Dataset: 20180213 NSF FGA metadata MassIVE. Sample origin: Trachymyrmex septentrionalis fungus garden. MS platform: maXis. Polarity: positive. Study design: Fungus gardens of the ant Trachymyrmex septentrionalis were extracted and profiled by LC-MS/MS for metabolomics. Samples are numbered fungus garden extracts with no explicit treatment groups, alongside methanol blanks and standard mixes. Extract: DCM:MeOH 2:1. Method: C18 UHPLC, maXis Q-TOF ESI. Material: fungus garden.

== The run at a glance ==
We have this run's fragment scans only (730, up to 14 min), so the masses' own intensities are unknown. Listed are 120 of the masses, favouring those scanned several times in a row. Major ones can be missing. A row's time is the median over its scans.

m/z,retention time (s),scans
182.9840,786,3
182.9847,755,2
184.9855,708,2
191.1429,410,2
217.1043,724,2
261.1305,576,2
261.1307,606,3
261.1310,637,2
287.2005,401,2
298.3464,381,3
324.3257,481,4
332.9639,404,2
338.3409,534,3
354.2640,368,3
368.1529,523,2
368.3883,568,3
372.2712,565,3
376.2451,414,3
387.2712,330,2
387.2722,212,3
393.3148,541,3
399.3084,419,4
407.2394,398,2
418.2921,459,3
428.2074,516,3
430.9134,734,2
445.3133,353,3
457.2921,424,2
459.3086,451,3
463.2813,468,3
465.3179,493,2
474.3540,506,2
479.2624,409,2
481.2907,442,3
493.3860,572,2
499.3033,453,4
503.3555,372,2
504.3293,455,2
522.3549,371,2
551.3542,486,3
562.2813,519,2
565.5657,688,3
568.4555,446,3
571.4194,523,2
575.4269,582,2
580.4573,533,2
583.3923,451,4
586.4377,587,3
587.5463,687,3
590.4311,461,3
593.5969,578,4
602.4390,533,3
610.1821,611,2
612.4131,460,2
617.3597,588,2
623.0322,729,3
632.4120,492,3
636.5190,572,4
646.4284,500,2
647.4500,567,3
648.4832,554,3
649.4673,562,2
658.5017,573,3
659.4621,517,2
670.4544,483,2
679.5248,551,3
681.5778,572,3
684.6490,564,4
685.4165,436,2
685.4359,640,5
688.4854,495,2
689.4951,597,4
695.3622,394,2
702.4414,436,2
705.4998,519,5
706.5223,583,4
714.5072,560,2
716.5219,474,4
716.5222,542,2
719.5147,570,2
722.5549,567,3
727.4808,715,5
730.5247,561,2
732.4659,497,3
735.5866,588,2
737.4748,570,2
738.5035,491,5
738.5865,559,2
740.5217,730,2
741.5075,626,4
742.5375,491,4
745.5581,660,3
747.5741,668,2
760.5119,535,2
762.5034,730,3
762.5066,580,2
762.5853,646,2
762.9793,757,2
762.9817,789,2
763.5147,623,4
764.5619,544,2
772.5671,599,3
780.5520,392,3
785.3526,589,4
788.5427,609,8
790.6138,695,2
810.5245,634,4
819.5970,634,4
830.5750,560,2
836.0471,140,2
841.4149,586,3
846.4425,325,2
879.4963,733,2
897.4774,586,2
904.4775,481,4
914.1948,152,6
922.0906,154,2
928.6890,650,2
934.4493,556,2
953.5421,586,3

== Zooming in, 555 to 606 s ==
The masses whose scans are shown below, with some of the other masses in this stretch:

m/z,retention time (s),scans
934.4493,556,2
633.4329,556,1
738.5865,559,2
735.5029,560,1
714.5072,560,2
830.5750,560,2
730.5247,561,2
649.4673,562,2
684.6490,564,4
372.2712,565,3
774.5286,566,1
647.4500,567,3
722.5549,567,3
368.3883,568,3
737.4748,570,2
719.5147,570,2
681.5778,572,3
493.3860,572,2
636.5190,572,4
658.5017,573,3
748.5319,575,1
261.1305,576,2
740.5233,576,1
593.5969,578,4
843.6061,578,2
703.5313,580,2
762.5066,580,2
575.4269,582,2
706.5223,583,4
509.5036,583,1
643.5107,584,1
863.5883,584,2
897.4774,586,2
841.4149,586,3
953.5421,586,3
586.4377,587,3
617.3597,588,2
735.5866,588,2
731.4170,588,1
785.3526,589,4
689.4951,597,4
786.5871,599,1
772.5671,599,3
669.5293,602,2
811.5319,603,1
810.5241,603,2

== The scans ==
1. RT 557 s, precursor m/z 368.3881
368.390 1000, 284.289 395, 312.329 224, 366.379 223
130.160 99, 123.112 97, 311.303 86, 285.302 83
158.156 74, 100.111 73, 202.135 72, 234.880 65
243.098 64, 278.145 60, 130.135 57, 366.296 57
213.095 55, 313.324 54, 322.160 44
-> Ion formula C24H50NO+; adduct and structure open. A better scan would help confirm this.

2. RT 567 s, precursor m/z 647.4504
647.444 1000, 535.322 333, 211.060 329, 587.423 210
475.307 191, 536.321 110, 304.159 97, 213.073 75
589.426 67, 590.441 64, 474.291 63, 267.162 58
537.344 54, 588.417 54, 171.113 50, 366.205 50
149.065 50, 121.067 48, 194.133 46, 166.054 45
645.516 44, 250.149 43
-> Best ion formula, uncertain: C36H64NaO8+. A better scan would help confirm this.

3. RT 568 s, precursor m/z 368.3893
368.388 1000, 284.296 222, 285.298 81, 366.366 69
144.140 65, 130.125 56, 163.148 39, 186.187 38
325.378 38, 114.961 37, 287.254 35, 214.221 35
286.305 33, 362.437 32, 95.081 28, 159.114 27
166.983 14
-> C24H50NO+; most likely C24H49NO as [M+H]+. No structure assigned.

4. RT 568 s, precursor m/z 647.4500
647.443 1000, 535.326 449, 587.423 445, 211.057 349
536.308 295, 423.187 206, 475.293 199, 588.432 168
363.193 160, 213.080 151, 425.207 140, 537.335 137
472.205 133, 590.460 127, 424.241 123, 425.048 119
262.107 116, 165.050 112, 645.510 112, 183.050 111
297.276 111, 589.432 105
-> Best ion formula, uncertain: C36H64NaO8+. A better scan would help confirm this.

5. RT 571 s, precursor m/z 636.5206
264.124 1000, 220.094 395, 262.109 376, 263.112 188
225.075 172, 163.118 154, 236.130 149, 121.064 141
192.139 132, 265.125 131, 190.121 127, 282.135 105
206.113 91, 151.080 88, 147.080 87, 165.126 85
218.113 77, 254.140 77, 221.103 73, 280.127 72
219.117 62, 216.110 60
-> Best ion formula, uncertain: C38H70NO6+. Confidence 0.60.
Fragment ions: 282.135: C14H20NO5+; 264.124: C14H18NO4+; 262.109: C14H16NO4+; 254.140: C13H20NO4+; 225.075: C11H13O5+; 221.103: C9H17O6+; 219.117: C17H15+; 192.139: C12H18NO+; 190.121: C12H16NO+; 165.126: C11H17O+; 147.080: C10H11O+; 121.064: C8H9O+

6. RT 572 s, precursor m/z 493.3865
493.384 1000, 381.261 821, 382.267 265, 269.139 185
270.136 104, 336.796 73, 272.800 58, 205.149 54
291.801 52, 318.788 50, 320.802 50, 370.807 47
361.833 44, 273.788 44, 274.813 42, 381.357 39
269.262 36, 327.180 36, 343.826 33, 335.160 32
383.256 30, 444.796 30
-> C28H54NaO5+; most likely C28H54O5 as [M+Na]+. No structure assigned. A better scan would help confirm this. Confidence 0.78.
Fragment ions: 493.384: C28H54NaO5+ precursor; 381.261: C20H38NaO5+ (loss of C8H16)
Candidates for C28H54O5 [M+Na]+, with the chance of each: 2-ethylhexyl 6-[6-(2-ethylhexoxy)-6-oxohexoxy]hexanoate, CCCCC(CC)COC(=O)CCCCCOCCCCCC(=O)OCC(CC)CCCC 0.17; something else 0.83

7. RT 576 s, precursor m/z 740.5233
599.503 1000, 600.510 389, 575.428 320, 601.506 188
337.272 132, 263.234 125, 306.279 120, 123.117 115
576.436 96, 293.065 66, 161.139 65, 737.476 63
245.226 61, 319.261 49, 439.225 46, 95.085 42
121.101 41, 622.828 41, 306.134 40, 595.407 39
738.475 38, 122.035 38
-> Level 3: PE 36:4 | C41H74NO8P | [M+H]+.
Fragment ions: 600.510: C35H71NO4P+ (loss of C6H4O4); 599.503: C39H67O4+ (loss of C2H8NO4P); 439.225: C23H36O6P+; 337.272: C21H37O3+; 319.261: C21H35O2+; 306.279: C20H36NO+; 245.226: C18H29+; 123.117: C9H15+; 121.101: C9H13+; 95.085: C7H11+

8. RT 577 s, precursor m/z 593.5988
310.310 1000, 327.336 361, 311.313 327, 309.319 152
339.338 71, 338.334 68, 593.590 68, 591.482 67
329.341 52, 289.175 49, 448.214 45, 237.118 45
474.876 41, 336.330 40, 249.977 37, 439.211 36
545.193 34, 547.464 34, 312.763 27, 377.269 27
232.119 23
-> Best ion formula, uncertain: C38H77N2O2+. A better scan would help confirm this. Confidence 0.82.
Fragment ions: 593.590: C38H77N2O2+ precursor; 339.338: C21H43N2O+; 327.336: C20H43N2O+; 310.310: C20H40NO+
Candidates for C38H76N2O2 [M+H]+, with the chance of each: CCCCCCCCCCCCCCCCCC(=O)NCCNC(=O)CCCCCCCCCCCCCCCCC 0.31; CC(C)CCCCCCCCCCCCCCC(=O)NCCNC(=O)CCCCCCCCCCCCCCC(C)C 0.05; something else 0.64

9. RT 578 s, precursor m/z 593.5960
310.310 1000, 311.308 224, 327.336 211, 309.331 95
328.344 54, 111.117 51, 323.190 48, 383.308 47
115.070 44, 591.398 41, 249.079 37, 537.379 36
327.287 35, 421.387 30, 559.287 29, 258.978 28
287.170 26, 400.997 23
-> Best ion formula, uncertain: C38H77N2O2+. A better scan would help confirm this. Confidence 0.82.
Fragment ions: 327.336: C20H43N2O+; 310.310: C20H40NO+; 111.117: C8H15+
Candidates for C38H76N2O2 [M+H]+, with the chance of each: CCCCCCCCCCCCCCCCCC(=O)NCCNC(=O)CCCCCCCCCCCCCCCCC 0.31; CC(C)CCCCCCCCCCCCCCC(=O)NCCNC(=O)CCCCCCCCCCCCCCC(C)C 0.05; something else 0.64

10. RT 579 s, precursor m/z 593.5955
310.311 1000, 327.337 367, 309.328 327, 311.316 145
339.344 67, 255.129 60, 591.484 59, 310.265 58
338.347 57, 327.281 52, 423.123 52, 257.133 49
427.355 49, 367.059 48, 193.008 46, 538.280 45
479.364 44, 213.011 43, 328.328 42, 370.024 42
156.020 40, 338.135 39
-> C38H77N2O2+; most likely C38H76N2O2 as [M+H]+. No structure assigned. A better scan would help confirm this. Confidence 0.76.
Fragment ions: 327.337: C20H43N2O+; 310.311: C20H40NO+; 309.328: C20H41N2+
Candidates for C38H76N2O2 [M+H]+, with the chance of each: CCCCCCCCCCCCCCCCCC(=O)NCCNC(=O)CCCCCCCCCCCCCCCCC 0.31; CC(C)CCCCCCCCCCCCCCC(=O)NCCNC(=O)CCCCCCCCCCCCCCC(C)C 0.04; something else 0.65

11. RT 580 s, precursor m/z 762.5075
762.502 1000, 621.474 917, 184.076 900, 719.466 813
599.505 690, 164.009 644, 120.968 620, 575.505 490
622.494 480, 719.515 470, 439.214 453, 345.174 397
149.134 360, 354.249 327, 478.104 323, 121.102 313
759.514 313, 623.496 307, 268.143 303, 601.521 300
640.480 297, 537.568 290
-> Elutes with scan 7, and the two masses fit one molecule, C41H74NO8P, as [M+H]+ there and [M+Na]+ here. From this scan alone: Best ion formula, uncertain: C43H73NO8P+. A better scan would help confirm this. Confidence 0.73.
Fragment ions: 762.502: C43H73NO8P+ precursor; 719.466: C41H68O8P+ (loss of C2H5N); 622.494: C37H69NO4P+ (loss of C6H4O4); 184.076: C12H10NO+; 121.102: C9H13+; 120.968: C2H2O4P+

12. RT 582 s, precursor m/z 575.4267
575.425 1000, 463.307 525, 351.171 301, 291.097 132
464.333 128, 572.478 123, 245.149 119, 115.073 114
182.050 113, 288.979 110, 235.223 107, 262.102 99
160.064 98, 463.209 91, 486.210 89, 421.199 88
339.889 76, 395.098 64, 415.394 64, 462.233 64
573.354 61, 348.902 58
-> Best ion formula, uncertain: C33H60NaO6+.

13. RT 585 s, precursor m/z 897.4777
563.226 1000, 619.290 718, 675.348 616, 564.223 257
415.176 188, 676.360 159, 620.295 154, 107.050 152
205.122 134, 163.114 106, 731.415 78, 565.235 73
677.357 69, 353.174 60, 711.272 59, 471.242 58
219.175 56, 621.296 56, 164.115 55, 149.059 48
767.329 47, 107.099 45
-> Best ion formula, uncertain: C53H69O12+. Confidence 0.57.
Fragment ions: 731.415: C44H59O9+ (loss of C9H10O3); 677.357: C36H53O12+; 675.348: C40H51O9+; 619.290: C36H43O9+; 563.226: C32H35O9+; 471.242: C20H39O12+; 415.176: C23H27O7+; 353.174: C22H25O4+; 219.175: C15H23O+; 205.122: C13H17O2+; 149.059: C9H9O2+; 107.050: C7H7O+
Candidates for C53H68O12 [M+H]+, with the chance of each: CC(C)(C)c1cc(CCC(=O)OCC(COC(=O)CCc2ccc(O)cc2)(COC(=O)CCc2ccc(O)cc2)COC(=O)CCc2cc(C(C)(C)C)c(O)c(C(C)(C)C)c2)ccc1O (in silico) 0.14; something else 0.86

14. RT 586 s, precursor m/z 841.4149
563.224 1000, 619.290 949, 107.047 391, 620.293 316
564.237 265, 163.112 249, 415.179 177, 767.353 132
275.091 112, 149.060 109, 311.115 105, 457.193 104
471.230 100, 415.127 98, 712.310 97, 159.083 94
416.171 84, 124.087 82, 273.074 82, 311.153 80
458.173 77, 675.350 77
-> [M+H]+ of C49H60O12; best candidate, uncertain: CC(C)(C)c1cc(CCC(=O)OCC(COC(=O)CCc2ccc(O)cc2)(COC(=O)CCc2ccc(O)cc2)COC(=O)CCc2ccc(O)cc2)cc(C(C)(C)C)c1O. Confidence 0.60. Likely class: Carboxylic acids and derivatives.
Fragment ions: 619.290: C36H43O9+; 563.224: C32H35O9+; 471.230: C34H31O2+; 457.193: C36H25+; 415.179: C16H31O12+; 275.091: C15H15O5+; 273.074: C15H13O5+; 163.112: C11H15O+; 149.060: C9H9O2+
Candidates for C49H60O12 [M+H]+, with the chance of each: CC(C)(C)c1cc(CCC(=O)OCC(COC(=O)CCc2ccc(O)cc2)(COC(=O)CCc2ccc(O)cc2)COC(=O)CCc2ccc(O)cc2)cc(C(C)(C)C)c1O 0.60; something else 0.40

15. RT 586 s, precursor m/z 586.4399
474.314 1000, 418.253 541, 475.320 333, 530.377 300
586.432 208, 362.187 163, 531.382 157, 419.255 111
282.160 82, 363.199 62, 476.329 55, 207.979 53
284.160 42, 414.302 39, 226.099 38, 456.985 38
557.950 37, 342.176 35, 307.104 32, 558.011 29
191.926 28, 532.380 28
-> C36H61NO3P+; most likely C36H60NO3P as [M+H]+. No structure assigned. Confidence 0.80. Likely class: Benzene and substituted derivatives.
Fragment ions: 586.432: C36H61NO3P+ precursor; 530.377: C32H53NO3P+ (loss of C4H8); 476.329: C28H47NO3P+ (loss of C8H14); 474.314: C28H45NO3P+ (loss of C8H16); 418.253: C24H37NO3P+ (loss of C12H24); 362.187: C20H29NO3P+
Candidates for C36H60NO3P [M+H]+, with the chance of each: CCCCN(CCCC)P(=O)(Oc1ccc(C(C)(C)C)cc1C(C)(C)C)Oc1ccc(C(C)(C)C)cc1C(C)(C)C (in silico) 0.11; CC(C)(C)c1cc(C(C)(C)C)c(OP(N)(=O)Oc2c(C(C)(C)C)cc(C(C)(C)C)cc2C(C)(C)C)c(C(C)(C)C)c1 (in silico) 0.03; something else 0.86

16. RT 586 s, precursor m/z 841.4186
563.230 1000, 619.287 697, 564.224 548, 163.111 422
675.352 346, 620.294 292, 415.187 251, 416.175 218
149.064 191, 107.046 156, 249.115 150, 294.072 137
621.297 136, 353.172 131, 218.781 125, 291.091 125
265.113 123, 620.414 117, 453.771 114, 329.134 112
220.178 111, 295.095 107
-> [M+H]+ of C49H60O12; best candidate, uncertain: CC(C)(C)c1cc(CCC(=O)OCC(COC(=O)CCc2ccc(O)cc2)(COC(=O)CCc2ccc(O)cc2)COC(=O)CCc2ccc(O)cc2)cc(C(C)(C)C)c1O. Confidence 0.59. Likely class: Carboxylic acids and derivatives. A better scan would help confirm this.
Fragment ions: 675.352: C40H51O9+ (loss of C9H10O3); 619.287: C36H43O9+; 563.230: C32H35O9+; 415.187: C27H27O4+; 353.172: C22H25O4+; 329.134: C26H17+; 295.095: C18H15O4+; 291.091: C8H19O11+; 163.111: C11H15O+
Candidates for C49H60O12 [M+H]+, with the chance of each: CC(C)(C)c1cc(CCC(=O)OCC(COC(=O)CCc2ccc(O)cc2)(COC(=O)CCc2ccc(O)cc2)COC(=O)CCc2ccc(O)cc2)cc(C(C)(C)C)c1O 0.59; something else 0.41

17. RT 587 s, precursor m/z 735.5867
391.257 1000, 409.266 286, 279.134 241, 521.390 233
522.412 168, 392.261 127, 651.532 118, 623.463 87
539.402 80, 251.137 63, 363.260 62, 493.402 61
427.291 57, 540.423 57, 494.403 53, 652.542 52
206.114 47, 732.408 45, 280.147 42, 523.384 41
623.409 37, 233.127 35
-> Best ion formula, uncertain: C43H79N2O7+. Confidence 0.59.
Fragment ions: 623.463: C35H63N2O7+ (loss of C8H16); 540.423: C31H58NO6+ (loss of C12H21NO); 539.402: C30H55N2O6+ (loss of C13H24O); 522.412: C31H56NO5+; 521.390: C30H53N2O5+; 494.403: C26H56NO7+; 493.402: C29H53N2O4+; 409.266: C22H37N2O5+; 391.257: C22H35N2O4+; 279.134: C14H19N2O4+; 251.137: C13H19N2O3+

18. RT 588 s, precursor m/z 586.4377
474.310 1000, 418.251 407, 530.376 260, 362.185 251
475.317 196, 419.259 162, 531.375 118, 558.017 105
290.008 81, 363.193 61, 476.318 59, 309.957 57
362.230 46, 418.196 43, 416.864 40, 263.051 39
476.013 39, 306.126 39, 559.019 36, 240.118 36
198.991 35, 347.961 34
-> C36H61NO3P+; most likely C36H60NO3P as [M+H]+. No structure assigned. Confidence 0.79. Likely class: Benzene and substituted derivatives.
Fragment ions: 530.376: C32H53NO3P+ (loss of C4H8); 474.310: C28H45NO3P+ (loss of C8H16); 418.251: C24H37NO3P+ (loss of C12H24); 362.185: C20H29NO3P+
Candidates for C36H60NO3P [M+H]+, with the chance of each: CCCCN(CCCC)P(=O)(Oc1ccc(C(C)(C)C)cc1C(C)(C)C)Oc1ccc(C(C)(C)C)cc1C(C)(C)C (in silico) 0.11; CC(C)(C)c1cc(C(C)(C)C)c(OP(N)(=O)Oc2c(C(C)(C)C)cc(C(C)(C)C)cc2C(C)(C)C)c(C(C)(C)C)c1 (in silico) 0.03; something else 0.86

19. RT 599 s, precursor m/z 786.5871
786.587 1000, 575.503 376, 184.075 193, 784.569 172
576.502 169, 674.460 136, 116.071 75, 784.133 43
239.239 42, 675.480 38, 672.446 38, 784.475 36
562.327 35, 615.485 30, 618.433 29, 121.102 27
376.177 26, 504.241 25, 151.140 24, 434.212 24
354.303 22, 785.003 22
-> Small ions: 121.102 C9H13+, 116.071 C5H10NO2+. No confident formula. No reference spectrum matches.

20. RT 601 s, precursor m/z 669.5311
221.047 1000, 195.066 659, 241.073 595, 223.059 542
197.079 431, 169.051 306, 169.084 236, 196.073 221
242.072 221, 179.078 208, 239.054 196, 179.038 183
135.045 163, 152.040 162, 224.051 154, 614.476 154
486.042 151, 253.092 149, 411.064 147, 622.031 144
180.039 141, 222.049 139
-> Best ion formula, uncertain: C39H73O8+. A better scan would help confirm this.

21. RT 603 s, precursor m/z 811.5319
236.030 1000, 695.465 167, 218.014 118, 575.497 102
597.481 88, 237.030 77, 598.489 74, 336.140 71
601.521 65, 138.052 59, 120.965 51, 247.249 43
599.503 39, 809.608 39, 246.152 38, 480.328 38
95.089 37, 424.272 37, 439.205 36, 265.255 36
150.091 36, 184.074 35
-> Tentatively the lipid PS 36:2 (C42H78NO10P, [M+Na]+). What was isolated is the M+1 isotope of that ion. Confidence 0.53.

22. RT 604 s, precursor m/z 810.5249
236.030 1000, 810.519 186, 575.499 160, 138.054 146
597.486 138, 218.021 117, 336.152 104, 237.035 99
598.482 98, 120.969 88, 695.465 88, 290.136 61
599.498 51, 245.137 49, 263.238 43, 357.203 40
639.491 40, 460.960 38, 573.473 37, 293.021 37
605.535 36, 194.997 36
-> Best ion formula, uncertain: C42H78NNaO10P+. Confidence 0.69.
Fragment ions: 810.519: C42H78NNaO10P+ precursor; 263.238: C18H31O+; 138.054: C7H8NO2+; 120.969: C2H2O4P+

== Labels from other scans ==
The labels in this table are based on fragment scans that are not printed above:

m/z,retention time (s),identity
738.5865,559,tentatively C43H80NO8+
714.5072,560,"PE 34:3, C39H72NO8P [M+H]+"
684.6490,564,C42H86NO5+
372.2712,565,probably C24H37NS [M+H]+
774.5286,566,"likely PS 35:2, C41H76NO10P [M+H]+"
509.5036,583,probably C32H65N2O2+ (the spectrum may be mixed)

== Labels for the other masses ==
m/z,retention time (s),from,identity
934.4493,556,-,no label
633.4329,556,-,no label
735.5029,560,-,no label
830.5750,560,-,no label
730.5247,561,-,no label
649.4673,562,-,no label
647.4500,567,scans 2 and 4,tentatively C36H64NaO8+
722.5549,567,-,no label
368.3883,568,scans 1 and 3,probably C24H49NO [M+H]+
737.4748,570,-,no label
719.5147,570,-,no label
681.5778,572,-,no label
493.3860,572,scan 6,probably C28H54O5 [M+Na]+
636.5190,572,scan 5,tentatively C38H70NO6+
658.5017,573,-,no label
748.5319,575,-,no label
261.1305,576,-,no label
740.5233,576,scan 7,"PE 36:4, C41H74NO8P [M+H]+"
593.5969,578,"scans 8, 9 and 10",probably C38H76N2O2 [M+H]+
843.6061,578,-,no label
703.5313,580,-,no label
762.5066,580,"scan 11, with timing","tentatively C43H73NO8P+, though it may just be [M+Na]+ of the molecule that gives 740.5233 (PE 36:4)"
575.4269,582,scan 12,tentatively C33H60NaO6+
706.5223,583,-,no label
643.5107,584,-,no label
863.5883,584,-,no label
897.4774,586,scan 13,tentatively C53H69O12+
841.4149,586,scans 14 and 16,"tentatively CC(C)(C)c1cc(CCC(=O)OCC(COC(=O)CCc2ccc(O)cc2)(COC(=O)CCc2ccc(O)cc2)COC(=O)CCc2ccc(O)cc2)cc(C(C)(C)C)c1O, C49H60O12 [M+H]+, usually a lab contaminant"
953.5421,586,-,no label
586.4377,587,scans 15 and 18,probably C36H60NO3P [M+H]+
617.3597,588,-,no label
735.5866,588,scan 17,tentatively C43H79N2O7+
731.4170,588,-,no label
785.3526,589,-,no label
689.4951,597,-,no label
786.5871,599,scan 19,no label
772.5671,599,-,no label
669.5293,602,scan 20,tentatively C39H73O8+
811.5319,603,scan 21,perhaps an isotope peak of C42H78NNaO10P+
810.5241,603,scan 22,tentatively C42H78NNaO10P+